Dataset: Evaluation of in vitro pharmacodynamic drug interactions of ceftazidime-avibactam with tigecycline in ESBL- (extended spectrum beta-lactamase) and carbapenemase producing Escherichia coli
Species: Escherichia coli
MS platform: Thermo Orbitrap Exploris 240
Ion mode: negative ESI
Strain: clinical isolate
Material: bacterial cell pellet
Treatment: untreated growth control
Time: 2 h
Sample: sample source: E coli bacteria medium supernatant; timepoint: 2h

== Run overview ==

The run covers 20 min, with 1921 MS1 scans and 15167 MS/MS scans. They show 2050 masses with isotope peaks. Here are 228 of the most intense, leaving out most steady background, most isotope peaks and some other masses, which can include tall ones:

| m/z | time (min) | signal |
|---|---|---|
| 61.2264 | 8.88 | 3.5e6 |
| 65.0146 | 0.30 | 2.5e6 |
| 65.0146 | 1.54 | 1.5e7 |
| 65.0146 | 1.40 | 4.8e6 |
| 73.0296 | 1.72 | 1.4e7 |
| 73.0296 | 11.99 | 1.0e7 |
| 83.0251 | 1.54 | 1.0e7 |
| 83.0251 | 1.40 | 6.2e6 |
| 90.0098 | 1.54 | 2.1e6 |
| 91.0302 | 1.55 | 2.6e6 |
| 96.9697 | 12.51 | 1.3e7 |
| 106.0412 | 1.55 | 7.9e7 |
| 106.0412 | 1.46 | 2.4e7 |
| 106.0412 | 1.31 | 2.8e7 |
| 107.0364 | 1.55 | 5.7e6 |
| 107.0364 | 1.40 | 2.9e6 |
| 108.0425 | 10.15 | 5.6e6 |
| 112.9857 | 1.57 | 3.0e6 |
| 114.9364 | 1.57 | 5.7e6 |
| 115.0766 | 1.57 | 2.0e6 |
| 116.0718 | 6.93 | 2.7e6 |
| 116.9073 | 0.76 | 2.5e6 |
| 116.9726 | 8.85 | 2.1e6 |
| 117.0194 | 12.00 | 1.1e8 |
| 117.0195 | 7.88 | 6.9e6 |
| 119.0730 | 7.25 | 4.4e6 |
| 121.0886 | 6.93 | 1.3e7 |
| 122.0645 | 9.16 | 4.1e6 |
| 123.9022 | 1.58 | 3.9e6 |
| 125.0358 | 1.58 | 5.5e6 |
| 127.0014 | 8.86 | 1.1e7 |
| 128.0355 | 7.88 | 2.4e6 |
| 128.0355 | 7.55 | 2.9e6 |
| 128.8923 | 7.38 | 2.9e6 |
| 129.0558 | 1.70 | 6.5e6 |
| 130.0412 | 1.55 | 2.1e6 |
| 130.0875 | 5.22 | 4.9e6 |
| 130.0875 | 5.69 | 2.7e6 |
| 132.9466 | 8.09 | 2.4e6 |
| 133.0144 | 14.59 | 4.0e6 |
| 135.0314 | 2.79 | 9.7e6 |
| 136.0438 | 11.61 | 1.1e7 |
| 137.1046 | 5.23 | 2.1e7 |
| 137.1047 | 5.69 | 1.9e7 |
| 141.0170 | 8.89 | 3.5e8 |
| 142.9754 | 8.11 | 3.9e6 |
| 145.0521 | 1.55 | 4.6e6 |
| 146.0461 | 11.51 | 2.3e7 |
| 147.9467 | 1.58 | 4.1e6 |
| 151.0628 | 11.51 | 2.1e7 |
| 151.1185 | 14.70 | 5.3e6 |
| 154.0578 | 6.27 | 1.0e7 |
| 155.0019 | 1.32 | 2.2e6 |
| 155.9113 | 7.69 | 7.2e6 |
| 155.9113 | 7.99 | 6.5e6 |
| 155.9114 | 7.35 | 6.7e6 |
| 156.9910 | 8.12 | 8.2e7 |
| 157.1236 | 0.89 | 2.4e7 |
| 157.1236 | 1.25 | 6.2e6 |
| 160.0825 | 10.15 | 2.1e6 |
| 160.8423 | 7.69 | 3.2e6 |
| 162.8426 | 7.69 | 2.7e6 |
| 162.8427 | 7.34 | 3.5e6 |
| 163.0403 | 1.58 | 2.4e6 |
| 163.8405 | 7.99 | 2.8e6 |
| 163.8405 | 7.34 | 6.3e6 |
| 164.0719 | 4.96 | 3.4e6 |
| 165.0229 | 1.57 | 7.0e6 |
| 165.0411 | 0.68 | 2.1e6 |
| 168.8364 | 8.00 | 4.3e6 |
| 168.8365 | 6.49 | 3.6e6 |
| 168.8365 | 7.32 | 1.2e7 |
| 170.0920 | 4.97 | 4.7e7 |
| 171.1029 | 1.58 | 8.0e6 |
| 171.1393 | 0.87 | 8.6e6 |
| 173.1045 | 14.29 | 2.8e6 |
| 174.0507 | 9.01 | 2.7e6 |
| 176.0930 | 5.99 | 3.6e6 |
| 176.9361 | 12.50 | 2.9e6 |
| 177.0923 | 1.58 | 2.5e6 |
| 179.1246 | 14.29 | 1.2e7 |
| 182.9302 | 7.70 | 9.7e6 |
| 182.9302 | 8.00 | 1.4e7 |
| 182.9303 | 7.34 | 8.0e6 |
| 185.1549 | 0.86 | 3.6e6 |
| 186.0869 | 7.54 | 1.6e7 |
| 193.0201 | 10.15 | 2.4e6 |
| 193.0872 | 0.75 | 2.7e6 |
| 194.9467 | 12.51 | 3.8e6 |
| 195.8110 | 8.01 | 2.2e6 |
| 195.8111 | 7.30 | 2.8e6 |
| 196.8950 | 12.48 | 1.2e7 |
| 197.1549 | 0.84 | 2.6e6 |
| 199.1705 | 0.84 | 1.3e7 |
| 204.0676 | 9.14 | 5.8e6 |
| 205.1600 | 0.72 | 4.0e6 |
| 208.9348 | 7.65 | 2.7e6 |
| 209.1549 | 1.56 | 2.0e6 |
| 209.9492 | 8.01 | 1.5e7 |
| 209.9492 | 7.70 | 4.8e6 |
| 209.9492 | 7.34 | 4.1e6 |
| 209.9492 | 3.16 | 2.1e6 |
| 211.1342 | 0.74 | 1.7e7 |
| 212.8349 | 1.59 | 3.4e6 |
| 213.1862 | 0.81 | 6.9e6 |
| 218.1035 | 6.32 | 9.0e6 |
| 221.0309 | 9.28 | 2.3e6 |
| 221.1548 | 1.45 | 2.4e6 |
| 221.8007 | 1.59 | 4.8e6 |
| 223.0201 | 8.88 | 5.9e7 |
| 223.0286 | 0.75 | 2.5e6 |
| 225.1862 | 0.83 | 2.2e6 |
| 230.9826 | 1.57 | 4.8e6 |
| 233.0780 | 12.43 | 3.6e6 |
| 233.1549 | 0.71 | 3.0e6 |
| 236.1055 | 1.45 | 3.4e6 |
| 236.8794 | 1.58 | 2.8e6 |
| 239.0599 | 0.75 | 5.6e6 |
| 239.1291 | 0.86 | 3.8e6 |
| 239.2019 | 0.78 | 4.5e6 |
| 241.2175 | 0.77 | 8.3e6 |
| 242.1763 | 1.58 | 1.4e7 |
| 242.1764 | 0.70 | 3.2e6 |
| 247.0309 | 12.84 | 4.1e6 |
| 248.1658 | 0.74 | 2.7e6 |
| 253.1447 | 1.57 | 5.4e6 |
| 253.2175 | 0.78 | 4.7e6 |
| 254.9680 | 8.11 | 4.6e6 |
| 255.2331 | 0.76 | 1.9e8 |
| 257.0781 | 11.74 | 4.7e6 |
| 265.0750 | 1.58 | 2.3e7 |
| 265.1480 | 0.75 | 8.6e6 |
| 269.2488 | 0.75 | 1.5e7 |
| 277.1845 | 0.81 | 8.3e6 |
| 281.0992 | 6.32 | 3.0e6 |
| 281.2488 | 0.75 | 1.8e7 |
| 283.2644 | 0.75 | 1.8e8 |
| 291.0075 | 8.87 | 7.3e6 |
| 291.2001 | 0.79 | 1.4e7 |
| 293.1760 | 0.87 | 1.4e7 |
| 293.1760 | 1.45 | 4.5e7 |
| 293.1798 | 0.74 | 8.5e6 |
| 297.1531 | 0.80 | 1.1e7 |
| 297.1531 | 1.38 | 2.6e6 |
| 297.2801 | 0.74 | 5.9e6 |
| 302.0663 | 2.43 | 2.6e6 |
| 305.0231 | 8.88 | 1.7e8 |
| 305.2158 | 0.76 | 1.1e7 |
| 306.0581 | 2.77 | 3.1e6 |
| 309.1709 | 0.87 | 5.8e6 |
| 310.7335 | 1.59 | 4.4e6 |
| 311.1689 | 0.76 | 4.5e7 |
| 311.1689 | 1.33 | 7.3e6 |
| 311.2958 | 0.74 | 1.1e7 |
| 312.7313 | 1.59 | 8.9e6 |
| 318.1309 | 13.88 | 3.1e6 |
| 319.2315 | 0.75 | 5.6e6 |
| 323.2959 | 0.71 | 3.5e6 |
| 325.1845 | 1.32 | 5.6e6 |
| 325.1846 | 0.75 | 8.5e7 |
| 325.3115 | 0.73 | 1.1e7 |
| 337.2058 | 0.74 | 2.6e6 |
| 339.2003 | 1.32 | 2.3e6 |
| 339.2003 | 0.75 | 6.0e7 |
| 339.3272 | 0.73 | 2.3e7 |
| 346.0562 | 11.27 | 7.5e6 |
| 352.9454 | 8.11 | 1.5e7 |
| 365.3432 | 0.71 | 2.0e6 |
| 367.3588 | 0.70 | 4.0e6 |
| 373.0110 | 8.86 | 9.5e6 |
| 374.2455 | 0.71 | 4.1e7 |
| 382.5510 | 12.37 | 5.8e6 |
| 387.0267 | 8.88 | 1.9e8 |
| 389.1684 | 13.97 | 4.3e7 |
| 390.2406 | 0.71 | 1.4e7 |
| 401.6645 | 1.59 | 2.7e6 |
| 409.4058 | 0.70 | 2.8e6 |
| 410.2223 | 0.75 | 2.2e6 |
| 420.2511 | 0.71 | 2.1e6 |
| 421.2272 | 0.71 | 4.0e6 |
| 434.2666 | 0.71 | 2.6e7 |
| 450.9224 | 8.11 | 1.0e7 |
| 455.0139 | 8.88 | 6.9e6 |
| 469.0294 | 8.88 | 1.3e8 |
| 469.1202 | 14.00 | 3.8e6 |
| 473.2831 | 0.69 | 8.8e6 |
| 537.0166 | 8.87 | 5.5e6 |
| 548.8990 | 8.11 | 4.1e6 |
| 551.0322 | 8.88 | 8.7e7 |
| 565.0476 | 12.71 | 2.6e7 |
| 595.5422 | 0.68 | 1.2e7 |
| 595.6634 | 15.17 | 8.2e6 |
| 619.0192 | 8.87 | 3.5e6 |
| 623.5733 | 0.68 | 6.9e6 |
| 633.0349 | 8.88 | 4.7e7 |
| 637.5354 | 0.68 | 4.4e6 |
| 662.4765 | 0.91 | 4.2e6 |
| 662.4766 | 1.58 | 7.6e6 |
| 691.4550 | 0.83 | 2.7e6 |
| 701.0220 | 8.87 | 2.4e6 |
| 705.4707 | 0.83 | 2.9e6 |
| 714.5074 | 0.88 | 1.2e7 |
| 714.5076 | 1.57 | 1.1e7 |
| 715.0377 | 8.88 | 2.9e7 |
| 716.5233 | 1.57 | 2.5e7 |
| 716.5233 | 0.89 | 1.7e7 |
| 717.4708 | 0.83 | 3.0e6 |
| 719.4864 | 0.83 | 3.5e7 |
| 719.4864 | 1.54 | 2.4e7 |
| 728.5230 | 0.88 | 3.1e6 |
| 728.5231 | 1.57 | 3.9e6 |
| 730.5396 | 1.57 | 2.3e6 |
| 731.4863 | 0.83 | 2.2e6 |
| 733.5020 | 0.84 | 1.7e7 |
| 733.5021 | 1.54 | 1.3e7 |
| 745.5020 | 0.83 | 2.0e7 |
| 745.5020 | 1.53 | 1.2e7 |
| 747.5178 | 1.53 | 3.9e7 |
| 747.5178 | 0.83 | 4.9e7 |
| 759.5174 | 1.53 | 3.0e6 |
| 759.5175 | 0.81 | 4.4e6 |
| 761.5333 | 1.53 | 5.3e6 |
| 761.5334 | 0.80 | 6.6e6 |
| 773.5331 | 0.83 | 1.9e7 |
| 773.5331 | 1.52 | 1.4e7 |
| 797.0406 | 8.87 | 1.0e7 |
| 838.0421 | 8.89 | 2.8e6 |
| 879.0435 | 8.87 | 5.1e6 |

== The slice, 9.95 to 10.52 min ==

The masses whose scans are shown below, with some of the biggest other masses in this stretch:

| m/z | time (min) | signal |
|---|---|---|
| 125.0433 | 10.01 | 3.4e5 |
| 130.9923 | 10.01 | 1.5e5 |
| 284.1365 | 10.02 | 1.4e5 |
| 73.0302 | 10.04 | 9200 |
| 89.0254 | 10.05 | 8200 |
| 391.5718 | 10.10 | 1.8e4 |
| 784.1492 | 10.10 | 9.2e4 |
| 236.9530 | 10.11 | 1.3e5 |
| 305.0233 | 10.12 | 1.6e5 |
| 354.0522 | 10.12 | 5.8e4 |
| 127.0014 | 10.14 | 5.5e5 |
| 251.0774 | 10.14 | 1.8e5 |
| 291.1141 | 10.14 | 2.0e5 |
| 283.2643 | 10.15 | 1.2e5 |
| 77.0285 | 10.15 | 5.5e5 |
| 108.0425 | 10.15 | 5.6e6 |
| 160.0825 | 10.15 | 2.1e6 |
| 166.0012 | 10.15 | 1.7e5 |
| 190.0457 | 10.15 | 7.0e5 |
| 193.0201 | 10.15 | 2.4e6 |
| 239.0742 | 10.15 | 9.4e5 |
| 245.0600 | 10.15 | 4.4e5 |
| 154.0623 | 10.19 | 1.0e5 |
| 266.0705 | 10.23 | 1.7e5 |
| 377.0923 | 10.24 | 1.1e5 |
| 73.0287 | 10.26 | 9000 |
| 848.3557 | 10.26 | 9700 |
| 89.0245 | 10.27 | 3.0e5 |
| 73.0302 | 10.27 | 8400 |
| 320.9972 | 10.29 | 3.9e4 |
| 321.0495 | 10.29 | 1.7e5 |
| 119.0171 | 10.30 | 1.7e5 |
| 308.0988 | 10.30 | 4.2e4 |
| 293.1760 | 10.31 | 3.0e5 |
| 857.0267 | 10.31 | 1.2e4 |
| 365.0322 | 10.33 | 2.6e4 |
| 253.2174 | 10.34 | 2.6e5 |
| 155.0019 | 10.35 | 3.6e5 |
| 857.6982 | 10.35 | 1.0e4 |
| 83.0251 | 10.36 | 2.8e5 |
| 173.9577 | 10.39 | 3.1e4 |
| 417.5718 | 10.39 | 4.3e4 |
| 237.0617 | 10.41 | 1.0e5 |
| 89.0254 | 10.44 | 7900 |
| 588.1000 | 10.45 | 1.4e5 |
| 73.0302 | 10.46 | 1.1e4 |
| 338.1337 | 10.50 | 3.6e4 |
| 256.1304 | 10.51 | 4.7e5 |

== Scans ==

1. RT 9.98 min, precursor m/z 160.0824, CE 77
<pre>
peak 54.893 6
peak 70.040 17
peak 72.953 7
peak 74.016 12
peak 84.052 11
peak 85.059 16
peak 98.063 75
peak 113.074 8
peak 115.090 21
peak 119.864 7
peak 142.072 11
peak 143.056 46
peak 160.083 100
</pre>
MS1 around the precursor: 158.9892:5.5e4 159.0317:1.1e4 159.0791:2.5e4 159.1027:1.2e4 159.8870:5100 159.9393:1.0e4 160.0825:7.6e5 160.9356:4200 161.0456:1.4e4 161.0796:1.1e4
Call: Losses from the precursor: NH3 to 143.056, H2O to 142.072.

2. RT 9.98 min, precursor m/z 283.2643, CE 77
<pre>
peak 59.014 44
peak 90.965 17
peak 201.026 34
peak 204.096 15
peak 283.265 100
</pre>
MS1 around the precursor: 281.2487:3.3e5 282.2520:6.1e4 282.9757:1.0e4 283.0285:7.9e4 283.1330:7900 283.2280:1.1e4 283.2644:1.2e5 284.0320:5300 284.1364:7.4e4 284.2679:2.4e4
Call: Likely formula C18H36O2 ([M-H]-, ion C18H35O2-).

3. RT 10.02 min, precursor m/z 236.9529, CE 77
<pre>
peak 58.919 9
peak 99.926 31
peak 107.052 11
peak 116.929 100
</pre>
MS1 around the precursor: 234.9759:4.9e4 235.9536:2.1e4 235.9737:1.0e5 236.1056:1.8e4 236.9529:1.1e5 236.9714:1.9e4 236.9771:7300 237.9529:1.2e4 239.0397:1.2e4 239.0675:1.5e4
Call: Reads as inorganic or metal-containing ion.

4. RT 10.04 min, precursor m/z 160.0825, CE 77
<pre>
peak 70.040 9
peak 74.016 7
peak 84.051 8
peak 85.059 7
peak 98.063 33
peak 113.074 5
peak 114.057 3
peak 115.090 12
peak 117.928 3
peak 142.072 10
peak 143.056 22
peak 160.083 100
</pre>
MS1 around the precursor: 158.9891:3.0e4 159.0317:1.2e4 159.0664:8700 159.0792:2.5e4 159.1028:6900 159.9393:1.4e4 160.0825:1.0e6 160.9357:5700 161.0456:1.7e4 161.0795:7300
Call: Losses from the precursor: NH3 to 143.056, H2O to 142.072.

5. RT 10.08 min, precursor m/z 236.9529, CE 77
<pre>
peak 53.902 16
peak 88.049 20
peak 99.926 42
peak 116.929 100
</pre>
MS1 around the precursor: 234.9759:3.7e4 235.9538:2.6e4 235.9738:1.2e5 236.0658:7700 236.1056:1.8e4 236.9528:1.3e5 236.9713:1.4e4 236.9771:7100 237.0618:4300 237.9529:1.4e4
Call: Reads as inorganic or metal-containing ion.

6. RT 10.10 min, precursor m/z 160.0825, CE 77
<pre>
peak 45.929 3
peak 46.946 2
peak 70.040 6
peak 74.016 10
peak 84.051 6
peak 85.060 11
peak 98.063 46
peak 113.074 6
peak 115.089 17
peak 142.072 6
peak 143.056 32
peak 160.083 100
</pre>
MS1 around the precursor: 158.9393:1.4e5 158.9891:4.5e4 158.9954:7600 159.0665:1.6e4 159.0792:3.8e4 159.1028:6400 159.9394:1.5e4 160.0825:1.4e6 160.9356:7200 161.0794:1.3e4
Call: Losses from the precursor: NH3 to 143.056, H2O to 142.072.

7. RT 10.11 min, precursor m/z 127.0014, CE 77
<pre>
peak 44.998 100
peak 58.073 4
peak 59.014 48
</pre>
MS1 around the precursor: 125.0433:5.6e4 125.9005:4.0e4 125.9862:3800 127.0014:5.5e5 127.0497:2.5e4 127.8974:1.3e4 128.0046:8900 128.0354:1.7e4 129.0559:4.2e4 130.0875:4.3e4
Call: Likely salt cluster ion: C3H4O4Na-. A better scan would help confirm this.

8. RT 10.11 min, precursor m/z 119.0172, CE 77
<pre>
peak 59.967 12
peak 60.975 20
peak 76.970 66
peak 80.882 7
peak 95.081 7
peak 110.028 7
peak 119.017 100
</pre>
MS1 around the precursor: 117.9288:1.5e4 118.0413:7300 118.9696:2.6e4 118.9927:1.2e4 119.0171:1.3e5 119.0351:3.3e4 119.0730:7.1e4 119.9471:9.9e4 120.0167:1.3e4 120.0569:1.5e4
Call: Best ion formula, uncertain: C4H7O2S-. Likely class: Sulfonyls. The spectrum may be mixed.
Peaks:
119.017: precursor
76.970: CHO2S- (C3H6 lost)
60.975: CHOS- (C3H6O lost)

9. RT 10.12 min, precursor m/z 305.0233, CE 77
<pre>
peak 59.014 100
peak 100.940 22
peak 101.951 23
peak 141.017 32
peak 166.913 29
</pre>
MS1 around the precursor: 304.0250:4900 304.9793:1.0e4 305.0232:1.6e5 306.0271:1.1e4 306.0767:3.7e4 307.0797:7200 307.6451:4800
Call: Likely salt cluster ion: C8H12O8Na3-. A better scan would help confirm this.

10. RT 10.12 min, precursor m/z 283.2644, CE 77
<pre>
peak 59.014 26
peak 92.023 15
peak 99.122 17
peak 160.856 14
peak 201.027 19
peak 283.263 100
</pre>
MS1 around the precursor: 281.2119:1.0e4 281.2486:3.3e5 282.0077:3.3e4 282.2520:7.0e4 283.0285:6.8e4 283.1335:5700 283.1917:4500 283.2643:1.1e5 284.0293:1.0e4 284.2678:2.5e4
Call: Likely formula C18H36O2 ([M-H]-, ion C18H35O2-).

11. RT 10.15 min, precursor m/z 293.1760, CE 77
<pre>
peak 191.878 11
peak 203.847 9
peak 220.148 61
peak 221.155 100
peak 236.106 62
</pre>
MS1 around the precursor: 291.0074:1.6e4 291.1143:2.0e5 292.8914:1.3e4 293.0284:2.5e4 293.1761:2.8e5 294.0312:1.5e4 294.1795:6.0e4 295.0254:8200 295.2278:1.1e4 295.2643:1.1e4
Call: Candidate ion formulas, none certain: C17H25O4- 0.87.

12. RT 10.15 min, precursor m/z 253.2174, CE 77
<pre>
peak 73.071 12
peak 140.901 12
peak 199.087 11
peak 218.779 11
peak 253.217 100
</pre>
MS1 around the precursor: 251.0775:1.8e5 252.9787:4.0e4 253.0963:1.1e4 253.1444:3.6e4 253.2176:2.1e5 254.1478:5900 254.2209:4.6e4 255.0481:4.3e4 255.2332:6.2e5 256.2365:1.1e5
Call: The ion is C16H29O2-.

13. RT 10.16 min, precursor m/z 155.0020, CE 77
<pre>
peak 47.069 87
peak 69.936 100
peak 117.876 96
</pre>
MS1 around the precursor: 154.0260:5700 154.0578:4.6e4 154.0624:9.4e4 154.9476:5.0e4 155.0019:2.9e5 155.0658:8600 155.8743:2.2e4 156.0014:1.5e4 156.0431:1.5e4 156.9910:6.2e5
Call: Best ion formula, uncertain: C3H7O5S-. A better scan would help confirm this. Some main peaks are unassigned, so the spectrum may be mixed.

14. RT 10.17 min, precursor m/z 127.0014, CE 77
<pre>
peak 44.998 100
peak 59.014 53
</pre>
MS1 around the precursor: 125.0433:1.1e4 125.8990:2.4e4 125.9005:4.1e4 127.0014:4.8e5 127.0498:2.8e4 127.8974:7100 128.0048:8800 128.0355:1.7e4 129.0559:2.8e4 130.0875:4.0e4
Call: Likely salt cluster ion: C3H4O4Na-.

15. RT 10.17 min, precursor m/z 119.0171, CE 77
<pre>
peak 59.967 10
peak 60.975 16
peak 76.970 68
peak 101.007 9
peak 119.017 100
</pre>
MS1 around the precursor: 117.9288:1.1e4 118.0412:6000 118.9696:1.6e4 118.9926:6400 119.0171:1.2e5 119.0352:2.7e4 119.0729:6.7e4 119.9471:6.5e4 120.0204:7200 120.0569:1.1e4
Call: Best ion formula, uncertain: C4H7O2S-. The spectrum may be mixed.
Peaks:
119.017: precursor
101.007: C4H5OS- (H2O lost)
76.970: CHO2S- (C3H6 lost)
60.975: CHOS- (C3H6O lost)

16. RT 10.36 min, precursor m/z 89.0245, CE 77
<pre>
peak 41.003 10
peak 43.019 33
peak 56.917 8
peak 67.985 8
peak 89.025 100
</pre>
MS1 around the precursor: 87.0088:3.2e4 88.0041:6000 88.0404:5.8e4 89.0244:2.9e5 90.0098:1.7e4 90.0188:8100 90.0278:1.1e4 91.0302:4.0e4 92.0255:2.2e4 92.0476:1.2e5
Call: The ion is C3H5O3-. Likely class: Hydroxy acids and derivatives.
Peaks:
89.025: precursor
43.019: C2H3O- (CH2O2 lost)
41.003: C2HO- (CH4O2 lost)

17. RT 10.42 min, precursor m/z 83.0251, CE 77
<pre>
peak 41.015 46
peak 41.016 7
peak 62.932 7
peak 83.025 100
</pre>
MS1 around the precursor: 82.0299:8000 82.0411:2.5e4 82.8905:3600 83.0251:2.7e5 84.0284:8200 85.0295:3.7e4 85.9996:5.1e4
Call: Likely formula C3H4N2O ([M-H]-, ion C3H3N2O-).
Chance of each structure for C3H4N2O [M-H]-:
N-cyanoacetamide, CC(=O)NC#N, p=0.30
other, p=0.70

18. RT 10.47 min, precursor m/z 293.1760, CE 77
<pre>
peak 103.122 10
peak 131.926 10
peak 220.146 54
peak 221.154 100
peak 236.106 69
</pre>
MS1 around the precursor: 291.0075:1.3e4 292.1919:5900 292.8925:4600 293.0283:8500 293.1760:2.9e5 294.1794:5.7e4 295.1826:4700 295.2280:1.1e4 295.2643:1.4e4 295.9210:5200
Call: The ion is C17H25O4-.
Peaks:
236.106: C13H16O4-•
221.154: C14H21O2- (C3H4O2 lost)
220.146: C14H20O2-•

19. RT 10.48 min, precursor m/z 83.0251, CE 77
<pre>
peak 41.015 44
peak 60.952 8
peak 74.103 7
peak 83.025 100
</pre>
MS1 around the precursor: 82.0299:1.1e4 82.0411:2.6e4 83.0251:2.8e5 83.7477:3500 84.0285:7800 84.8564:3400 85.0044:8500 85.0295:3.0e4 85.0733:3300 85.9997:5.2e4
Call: The ion is C3H3N2O-.

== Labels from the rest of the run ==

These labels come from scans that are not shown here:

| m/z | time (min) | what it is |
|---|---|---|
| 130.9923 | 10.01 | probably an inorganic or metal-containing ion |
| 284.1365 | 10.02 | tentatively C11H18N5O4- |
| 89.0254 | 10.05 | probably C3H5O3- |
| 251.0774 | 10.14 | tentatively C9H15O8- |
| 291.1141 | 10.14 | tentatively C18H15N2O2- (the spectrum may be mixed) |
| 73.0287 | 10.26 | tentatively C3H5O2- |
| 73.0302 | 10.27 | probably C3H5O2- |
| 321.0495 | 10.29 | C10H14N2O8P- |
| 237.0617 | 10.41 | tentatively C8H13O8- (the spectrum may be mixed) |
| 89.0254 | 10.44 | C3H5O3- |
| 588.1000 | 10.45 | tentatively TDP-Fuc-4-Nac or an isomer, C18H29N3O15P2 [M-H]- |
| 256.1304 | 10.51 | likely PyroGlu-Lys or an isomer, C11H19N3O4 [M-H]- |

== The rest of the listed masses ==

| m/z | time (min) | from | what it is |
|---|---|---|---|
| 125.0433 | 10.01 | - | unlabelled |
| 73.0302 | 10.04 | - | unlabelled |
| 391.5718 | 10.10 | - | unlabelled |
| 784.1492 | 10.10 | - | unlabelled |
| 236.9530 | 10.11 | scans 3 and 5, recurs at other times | probably an inorganic or metal-containing ion (perhaps background, or a peak's tail) |
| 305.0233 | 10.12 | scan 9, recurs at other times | probably a salt cluster ion (perhaps background, or a peak's tail) |
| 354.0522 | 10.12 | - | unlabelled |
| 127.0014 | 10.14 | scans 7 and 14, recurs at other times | probably a salt cluster ion (perhaps background, or a peak's tail) |
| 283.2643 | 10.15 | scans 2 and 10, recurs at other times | probably C18H36O2 [M-H]- (perhaps background, or a peak's tail) |
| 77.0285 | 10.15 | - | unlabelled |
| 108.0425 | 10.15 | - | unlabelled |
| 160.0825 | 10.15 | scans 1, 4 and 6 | unlabelled |
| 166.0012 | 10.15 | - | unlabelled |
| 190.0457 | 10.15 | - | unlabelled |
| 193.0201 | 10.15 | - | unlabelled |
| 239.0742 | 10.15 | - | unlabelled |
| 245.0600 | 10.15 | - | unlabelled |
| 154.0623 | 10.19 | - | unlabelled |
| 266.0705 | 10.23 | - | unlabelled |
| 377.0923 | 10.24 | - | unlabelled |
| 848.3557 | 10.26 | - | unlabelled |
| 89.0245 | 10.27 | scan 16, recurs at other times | C3H5O3- (perhaps background, or a peak's tail) |
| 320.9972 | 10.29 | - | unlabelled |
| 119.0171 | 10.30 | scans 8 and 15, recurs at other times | tentatively C4H7O2S- (the spectrum may be mixed) (perhaps background, or a peak's tail) |
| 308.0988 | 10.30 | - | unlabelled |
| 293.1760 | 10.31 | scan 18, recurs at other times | C17H25O4- (perhaps background, or a peak's tail) |
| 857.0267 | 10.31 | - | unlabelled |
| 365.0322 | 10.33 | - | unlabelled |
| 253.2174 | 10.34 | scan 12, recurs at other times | probably C16H29O2- (perhaps background, or a peak's tail) |
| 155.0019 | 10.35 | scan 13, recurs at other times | tentatively C3H7O5S- (the spectrum may be mixed) (perhaps background, or a peak's tail) |
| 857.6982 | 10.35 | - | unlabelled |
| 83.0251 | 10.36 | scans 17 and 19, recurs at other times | probably C3H4N2O [M-H]- (perhaps background, or a peak's tail) |
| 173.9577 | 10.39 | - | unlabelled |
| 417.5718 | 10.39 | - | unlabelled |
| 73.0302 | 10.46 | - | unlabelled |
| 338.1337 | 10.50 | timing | probably [M-H+CH3COONa]- of the molecule that gives 256.1304 (likely PyroGlu-Lys or an isomer) |

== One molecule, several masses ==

- At 10.51 min, 2 masses probably come from one molecule, likely PyroGlu-Lys or an isomer (C11H19N3O4): 256.1304 [M-H]- and 338.1337 [M-H+CH3COONa]-.